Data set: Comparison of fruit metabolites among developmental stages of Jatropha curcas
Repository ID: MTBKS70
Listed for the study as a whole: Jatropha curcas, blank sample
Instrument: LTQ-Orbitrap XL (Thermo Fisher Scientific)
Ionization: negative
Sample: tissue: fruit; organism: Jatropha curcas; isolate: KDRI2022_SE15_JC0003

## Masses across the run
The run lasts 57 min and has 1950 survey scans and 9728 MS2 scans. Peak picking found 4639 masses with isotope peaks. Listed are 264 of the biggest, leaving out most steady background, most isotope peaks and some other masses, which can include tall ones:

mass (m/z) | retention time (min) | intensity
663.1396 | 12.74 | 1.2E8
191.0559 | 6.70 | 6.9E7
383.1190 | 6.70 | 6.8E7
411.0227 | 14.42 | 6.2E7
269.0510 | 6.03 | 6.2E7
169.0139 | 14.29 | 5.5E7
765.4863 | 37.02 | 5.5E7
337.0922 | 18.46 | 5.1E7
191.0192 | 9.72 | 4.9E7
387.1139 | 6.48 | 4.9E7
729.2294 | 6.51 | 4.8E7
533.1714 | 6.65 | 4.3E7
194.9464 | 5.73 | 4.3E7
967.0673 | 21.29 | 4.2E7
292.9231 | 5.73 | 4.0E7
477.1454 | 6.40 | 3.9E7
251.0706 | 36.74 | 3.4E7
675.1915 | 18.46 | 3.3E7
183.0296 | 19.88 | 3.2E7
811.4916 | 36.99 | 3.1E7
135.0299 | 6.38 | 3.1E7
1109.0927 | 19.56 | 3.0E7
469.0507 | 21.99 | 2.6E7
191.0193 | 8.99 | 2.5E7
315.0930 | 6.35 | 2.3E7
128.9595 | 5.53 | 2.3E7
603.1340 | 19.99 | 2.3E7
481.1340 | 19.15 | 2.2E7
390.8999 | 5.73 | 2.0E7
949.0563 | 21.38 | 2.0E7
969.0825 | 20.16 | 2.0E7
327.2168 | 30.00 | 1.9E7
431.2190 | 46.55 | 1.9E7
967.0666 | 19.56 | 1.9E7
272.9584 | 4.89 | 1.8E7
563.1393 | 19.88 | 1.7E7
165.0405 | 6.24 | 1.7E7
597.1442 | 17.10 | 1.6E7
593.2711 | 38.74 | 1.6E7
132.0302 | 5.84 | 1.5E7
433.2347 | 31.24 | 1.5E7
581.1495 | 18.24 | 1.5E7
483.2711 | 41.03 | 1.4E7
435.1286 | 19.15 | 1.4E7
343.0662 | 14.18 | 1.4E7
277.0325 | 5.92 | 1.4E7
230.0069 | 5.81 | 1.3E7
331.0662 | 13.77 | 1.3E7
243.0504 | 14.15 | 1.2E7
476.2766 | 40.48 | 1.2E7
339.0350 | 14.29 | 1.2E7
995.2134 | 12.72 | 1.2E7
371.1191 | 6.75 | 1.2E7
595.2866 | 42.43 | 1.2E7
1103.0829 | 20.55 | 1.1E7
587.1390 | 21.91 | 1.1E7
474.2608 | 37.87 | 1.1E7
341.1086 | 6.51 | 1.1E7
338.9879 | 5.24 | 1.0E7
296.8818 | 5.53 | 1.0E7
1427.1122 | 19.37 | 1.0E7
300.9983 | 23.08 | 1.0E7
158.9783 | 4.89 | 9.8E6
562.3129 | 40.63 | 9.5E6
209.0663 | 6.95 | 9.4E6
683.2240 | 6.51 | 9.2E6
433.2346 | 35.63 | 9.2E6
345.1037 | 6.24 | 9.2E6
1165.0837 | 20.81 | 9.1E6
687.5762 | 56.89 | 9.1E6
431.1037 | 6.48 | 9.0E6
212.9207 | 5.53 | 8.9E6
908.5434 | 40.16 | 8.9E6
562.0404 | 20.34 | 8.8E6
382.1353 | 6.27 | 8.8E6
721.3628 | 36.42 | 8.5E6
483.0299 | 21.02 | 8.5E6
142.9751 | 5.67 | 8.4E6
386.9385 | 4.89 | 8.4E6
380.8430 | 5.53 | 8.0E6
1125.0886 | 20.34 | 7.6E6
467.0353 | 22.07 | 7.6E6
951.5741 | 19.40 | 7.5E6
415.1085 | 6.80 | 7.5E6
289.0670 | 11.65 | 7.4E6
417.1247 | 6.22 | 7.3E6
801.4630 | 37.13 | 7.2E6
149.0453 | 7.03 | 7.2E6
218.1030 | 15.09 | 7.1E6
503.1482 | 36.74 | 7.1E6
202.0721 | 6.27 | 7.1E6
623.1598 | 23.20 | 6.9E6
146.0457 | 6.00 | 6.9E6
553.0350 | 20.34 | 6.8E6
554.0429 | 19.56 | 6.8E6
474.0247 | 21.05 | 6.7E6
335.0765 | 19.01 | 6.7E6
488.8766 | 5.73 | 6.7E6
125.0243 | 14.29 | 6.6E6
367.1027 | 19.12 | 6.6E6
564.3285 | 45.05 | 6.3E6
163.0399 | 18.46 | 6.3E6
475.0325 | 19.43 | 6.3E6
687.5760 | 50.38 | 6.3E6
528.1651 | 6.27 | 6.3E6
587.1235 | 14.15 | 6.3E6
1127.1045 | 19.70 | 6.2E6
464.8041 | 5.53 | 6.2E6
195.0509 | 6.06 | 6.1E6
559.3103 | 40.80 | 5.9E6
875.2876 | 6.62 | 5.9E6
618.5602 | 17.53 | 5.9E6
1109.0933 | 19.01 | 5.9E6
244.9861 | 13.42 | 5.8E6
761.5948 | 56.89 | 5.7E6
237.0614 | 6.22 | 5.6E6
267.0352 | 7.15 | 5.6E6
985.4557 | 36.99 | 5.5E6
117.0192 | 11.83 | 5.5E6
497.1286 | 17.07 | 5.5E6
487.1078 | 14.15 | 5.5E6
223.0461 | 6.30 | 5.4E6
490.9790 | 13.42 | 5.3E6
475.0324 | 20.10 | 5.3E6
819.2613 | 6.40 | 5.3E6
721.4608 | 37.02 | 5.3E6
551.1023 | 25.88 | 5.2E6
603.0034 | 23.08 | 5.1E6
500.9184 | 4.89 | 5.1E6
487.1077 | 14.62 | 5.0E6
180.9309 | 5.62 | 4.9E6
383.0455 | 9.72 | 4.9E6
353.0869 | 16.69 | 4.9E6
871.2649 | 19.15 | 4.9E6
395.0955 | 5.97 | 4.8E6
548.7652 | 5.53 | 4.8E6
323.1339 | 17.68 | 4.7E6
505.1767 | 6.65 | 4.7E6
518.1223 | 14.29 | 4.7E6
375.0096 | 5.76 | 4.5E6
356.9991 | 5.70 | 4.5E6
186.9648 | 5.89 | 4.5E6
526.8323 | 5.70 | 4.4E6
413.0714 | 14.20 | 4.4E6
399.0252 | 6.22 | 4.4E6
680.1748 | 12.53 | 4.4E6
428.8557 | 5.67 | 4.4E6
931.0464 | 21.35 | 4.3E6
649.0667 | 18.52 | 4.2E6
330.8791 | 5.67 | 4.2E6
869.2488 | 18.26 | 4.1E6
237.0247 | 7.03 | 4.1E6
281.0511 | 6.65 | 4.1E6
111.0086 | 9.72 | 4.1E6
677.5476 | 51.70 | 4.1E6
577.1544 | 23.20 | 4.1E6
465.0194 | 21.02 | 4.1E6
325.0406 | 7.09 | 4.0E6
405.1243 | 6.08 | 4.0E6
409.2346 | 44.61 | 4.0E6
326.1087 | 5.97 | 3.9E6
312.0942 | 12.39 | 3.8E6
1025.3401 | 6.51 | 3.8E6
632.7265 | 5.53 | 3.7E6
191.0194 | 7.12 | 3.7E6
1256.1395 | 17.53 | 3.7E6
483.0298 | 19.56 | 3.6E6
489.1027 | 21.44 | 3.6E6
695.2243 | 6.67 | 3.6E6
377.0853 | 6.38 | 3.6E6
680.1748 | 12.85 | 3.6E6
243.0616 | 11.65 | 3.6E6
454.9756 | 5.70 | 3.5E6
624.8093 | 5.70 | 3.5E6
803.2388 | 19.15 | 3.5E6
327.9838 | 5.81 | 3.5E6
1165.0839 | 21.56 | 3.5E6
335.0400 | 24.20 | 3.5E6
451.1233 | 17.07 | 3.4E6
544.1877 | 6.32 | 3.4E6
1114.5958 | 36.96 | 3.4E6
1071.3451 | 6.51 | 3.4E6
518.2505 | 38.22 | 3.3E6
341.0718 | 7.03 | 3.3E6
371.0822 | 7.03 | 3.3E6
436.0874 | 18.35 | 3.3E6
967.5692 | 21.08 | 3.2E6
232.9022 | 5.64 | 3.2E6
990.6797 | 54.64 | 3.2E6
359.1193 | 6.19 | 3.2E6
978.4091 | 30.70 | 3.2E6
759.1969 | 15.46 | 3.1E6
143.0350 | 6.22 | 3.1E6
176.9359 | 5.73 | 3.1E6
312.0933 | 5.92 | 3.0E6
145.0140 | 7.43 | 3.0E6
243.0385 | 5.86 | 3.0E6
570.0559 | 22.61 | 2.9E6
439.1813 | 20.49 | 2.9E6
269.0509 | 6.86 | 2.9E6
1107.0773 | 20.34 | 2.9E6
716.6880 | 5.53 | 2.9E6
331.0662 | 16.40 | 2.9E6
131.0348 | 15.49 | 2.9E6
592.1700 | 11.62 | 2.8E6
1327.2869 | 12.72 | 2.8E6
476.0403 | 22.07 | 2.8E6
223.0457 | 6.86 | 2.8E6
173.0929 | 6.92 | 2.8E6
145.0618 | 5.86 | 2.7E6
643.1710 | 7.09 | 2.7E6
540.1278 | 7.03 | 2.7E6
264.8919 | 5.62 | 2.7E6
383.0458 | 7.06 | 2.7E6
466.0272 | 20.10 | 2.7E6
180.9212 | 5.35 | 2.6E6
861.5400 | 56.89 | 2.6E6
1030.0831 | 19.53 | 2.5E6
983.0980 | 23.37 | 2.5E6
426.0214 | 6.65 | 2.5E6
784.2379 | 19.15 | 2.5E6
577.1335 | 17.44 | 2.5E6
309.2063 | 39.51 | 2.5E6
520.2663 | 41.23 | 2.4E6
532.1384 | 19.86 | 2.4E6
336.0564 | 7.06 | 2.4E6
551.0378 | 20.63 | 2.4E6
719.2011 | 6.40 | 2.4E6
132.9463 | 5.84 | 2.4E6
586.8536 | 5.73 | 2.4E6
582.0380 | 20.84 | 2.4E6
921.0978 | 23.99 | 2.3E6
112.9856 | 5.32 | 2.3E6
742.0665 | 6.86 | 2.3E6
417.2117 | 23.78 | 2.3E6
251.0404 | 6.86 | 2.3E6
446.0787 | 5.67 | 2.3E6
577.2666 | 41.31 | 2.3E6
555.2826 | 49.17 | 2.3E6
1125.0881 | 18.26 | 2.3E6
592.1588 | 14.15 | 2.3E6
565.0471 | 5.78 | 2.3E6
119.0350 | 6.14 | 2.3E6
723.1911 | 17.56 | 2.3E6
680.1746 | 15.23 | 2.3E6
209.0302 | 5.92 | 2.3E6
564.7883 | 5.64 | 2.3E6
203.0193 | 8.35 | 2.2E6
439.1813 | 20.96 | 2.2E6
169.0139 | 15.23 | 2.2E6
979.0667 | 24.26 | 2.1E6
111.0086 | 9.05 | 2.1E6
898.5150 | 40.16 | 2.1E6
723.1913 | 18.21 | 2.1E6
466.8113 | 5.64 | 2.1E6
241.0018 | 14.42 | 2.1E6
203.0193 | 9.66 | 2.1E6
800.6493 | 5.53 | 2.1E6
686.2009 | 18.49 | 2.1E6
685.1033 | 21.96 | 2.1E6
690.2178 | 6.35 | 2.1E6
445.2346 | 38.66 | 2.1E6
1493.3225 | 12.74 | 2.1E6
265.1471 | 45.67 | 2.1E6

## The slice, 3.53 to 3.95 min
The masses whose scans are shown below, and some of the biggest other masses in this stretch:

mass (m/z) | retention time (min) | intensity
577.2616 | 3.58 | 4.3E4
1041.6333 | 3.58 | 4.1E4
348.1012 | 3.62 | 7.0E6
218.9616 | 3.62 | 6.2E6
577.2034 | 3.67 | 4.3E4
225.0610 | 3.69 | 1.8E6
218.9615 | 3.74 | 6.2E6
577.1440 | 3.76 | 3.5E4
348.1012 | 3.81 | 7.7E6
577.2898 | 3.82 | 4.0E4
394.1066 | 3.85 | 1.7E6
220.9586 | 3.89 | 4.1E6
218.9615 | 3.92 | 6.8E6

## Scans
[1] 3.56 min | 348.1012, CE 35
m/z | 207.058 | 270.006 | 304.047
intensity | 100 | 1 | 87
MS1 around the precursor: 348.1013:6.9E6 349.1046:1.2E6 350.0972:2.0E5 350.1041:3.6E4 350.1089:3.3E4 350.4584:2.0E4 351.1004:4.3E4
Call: [M-H]- of C16H19N3O4S; a weak lead is Ampicillin, CC1(C)SC2C(NC(=O)C(N)c3ccccc3)C(=O)N2C1C(=O)O or something close to it. Confidence 0.64.
Possible structures for C16H19N3O4S [M-H]- (probability):
Ampicillin, CC1(C)SC2C(NC(=O)C(N)c3ccccc3)C(=O)N2C1C(=O)O: 0.32
Penicillin T, CC1(C)SC2C(NC(=O)Cc3ccc(N)cc3)C(=O)N2C1C(=O)O: 0.04
none of these: 0.64

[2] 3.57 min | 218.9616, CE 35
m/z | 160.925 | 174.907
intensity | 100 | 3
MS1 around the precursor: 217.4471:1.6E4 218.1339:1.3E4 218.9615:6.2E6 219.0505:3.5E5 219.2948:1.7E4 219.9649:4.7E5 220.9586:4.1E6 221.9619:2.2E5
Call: Tentative composition C8H5Cl2O3-. This scan alone may not settle the call. Much of the strong signal is not assigned to this ion.

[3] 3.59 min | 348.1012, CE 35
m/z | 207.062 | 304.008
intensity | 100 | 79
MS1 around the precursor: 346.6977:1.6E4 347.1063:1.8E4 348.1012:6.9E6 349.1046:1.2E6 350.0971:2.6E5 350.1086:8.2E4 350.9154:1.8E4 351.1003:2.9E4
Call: Tentative composition C16H18N3O4S-. This scan alone may not settle the call.

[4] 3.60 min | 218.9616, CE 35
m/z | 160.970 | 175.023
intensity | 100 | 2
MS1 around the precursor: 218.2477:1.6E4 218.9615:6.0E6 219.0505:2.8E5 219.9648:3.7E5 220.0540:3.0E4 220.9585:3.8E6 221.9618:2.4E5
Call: Tentative composition C8H5Cl2O3-. Much of the strong signal is not assigned to this ion.

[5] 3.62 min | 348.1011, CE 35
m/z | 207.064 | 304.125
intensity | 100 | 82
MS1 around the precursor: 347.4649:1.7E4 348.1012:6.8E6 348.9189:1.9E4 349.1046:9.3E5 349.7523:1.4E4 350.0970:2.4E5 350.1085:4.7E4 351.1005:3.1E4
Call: [M-H]- of C16H19N3O4S; a weak lead is Ampicillin, CC1(C)SC2C(NC(=O)C(N)c3ccccc3)C(=O)N2C1C(=O)O or something close to it. Confidence 0.60.

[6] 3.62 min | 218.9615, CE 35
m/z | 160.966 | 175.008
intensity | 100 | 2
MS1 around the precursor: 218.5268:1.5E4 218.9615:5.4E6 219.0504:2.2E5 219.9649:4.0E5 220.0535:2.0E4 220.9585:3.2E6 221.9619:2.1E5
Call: Tentative composition C8H5Cl2O3-. Much of the strong signal is not assigned to this ion.

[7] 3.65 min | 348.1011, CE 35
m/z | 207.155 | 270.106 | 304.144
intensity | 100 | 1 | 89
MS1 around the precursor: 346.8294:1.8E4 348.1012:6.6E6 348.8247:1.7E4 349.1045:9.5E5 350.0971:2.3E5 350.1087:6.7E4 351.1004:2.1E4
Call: Tentative composition C16H18N3O4S-. This scan alone may not settle the call. Much of the strong signal is not assigned to this ion.

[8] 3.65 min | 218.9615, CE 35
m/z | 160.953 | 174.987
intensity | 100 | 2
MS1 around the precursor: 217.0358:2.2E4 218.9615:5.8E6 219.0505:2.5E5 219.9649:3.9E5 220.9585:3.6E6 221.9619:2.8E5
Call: Composition C8H5Cl2O3-; not identified further. This scan alone may not settle the call. Much of the strong signal is not assigned to this ion.

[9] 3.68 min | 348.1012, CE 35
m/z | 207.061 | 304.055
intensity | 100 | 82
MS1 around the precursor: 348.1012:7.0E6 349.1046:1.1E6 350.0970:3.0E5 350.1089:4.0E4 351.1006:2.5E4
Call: [M-H]- of C16H19N3O4S; a weak lead is Ampicillin, CC1(C)SC2C(NC(=O)C(N)c3ccccc3)C(=O)N2C1C(=O)O or something close to it. This scan alone may not settle the call. Confidence 0.68.
Fragment ions:
207.061 C10H11N2OS-

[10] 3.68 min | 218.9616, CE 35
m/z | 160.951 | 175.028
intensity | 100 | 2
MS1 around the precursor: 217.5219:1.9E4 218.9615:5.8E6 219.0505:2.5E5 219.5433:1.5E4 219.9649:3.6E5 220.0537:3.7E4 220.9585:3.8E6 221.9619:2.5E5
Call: Tentative composition C8H5Cl2O3-. Much of the strong signal is not assigned to this ion.

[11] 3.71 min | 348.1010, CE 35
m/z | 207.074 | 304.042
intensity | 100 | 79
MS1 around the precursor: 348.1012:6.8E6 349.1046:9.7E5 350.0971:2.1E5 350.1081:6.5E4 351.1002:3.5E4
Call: [M-H]- of C16H19N3O4S; a weak lead is Ampicillin, CC1(C)SC2C(NC(=O)C(N)c3ccccc3)C(=O)N2C1C(=O)O or something close to it. This scan alone may not settle the call. Confidence 0.56.
Fragment ions:
304.042 C13H10N3O4S-

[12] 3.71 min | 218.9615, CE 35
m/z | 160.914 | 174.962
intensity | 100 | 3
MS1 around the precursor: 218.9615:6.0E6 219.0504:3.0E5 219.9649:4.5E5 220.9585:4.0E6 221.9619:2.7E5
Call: Tentative composition C8H5Cl2O3-. This scan alone may not settle the call. Much of the strong signal is not assigned to this ion.

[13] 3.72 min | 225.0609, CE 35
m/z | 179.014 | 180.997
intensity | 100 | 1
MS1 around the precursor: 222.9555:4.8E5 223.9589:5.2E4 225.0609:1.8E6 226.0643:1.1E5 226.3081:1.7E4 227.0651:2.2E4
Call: Tentative composition C7H13O8-. This scan alone may not settle the call. Much of the strong signal is not assigned to this ion.

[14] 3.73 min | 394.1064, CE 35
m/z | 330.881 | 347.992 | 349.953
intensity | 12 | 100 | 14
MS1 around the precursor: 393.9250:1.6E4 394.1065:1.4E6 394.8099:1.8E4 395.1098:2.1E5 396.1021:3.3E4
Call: Tentative composition C17H20N3O6S-. This ion alone may not settle the call. Much of the strong signal is not assigned to this ion.

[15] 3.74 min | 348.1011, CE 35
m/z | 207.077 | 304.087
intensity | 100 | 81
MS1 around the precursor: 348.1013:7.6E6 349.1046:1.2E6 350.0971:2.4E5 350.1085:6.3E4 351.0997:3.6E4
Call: [M-H]- of C16H19N3O4S; a weak lead is Ampicillin, CC1(C)SC2C(NC(=O)C(N)c3ccccc3)C(=O)N2C1C(=O)O or something close to it. This scan alone may not settle the call. Confidence 0.56.
Fragment ions:
207.077 C10H11N2O3-

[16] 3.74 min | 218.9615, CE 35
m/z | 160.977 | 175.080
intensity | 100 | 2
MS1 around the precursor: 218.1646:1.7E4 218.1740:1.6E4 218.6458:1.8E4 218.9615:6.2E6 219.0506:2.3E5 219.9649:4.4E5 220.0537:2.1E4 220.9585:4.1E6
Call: Tentative composition C8H5Cl2O3-. Much of the strong signal is not assigned to this ion.

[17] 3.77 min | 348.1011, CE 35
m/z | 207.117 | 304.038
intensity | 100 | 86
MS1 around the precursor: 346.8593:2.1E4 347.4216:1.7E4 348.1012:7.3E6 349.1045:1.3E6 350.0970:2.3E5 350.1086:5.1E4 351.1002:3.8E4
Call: Tentative composition C16H18N3O4S-. This scan alone may not settle the call. Much of the strong signal is not assigned to this ion.

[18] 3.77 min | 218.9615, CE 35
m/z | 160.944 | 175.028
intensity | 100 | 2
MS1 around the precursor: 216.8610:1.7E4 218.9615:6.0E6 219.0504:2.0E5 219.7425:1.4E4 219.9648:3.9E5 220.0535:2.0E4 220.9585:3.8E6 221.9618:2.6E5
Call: Tentative composition C8H5Cl2O3-. Much of the strong signal is not assigned to this ion.

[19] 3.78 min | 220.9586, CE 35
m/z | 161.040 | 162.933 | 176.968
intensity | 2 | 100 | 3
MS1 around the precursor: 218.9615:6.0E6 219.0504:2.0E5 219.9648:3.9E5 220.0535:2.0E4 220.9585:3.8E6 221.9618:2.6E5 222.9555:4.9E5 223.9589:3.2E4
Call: Tentative composition C8H5Cl2O3-. What was isolated is the M+2 isotope of that ion.

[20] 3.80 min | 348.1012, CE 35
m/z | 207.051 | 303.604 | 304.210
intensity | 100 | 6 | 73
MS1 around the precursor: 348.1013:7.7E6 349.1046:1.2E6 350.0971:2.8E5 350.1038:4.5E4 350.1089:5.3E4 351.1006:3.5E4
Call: Tentative composition C16H18N3O4S-. This scan alone may not settle the call. Much of the strong signal is not assigned to this ion.

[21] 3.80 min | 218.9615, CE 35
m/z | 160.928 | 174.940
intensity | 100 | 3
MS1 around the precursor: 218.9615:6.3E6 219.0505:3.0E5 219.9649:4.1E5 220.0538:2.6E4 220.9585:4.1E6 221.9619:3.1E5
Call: Tentative composition C8H5Cl2O3-. This scan alone may not settle the call. Much of the strong signal is not assigned to this ion.

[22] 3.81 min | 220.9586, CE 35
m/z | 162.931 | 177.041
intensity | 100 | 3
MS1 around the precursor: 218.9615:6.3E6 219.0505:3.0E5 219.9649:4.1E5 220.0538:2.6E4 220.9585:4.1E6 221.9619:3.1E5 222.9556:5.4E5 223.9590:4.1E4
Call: Tentative composition C8H5Cl2O3-. What was isolated is the M+2 isotope of that ion.

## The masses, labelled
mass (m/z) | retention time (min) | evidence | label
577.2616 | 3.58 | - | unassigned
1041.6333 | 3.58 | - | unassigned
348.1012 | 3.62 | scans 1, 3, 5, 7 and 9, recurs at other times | tentatively Ampicillin or an isomer, C16H19N3O4S [M-H]- (perhaps background, or a peak's tail)
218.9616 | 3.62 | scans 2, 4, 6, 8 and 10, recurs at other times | tentatively C8H5Cl2O3- (the spectrum may be mixed) (perhaps background, or a peak's tail)
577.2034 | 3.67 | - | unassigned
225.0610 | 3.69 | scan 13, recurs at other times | tentatively C7H13O8- (the spectrum may be mixed) (perhaps background, or a peak's tail)
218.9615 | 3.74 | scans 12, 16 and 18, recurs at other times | tentatively C8H5Cl2O3- (the spectrum may be mixed) (perhaps background, or a peak's tail)
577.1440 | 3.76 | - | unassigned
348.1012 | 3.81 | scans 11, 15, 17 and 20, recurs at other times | tentatively Ampicillin or an isomer, C16H19N3O4S [M-H]- (perhaps background, or a peak's tail)
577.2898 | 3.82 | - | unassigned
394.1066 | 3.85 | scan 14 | tentatively C17H20N3O6S- (the spectrum may be mixed)
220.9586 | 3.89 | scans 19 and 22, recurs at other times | perhaps an isotope peak of C8H5Cl2O3- (perhaps background, or a peak's tail)
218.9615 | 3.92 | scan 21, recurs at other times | tentatively C8H5Cl2O3- (the spectrum may be mixed) (perhaps background, or a peak's tail)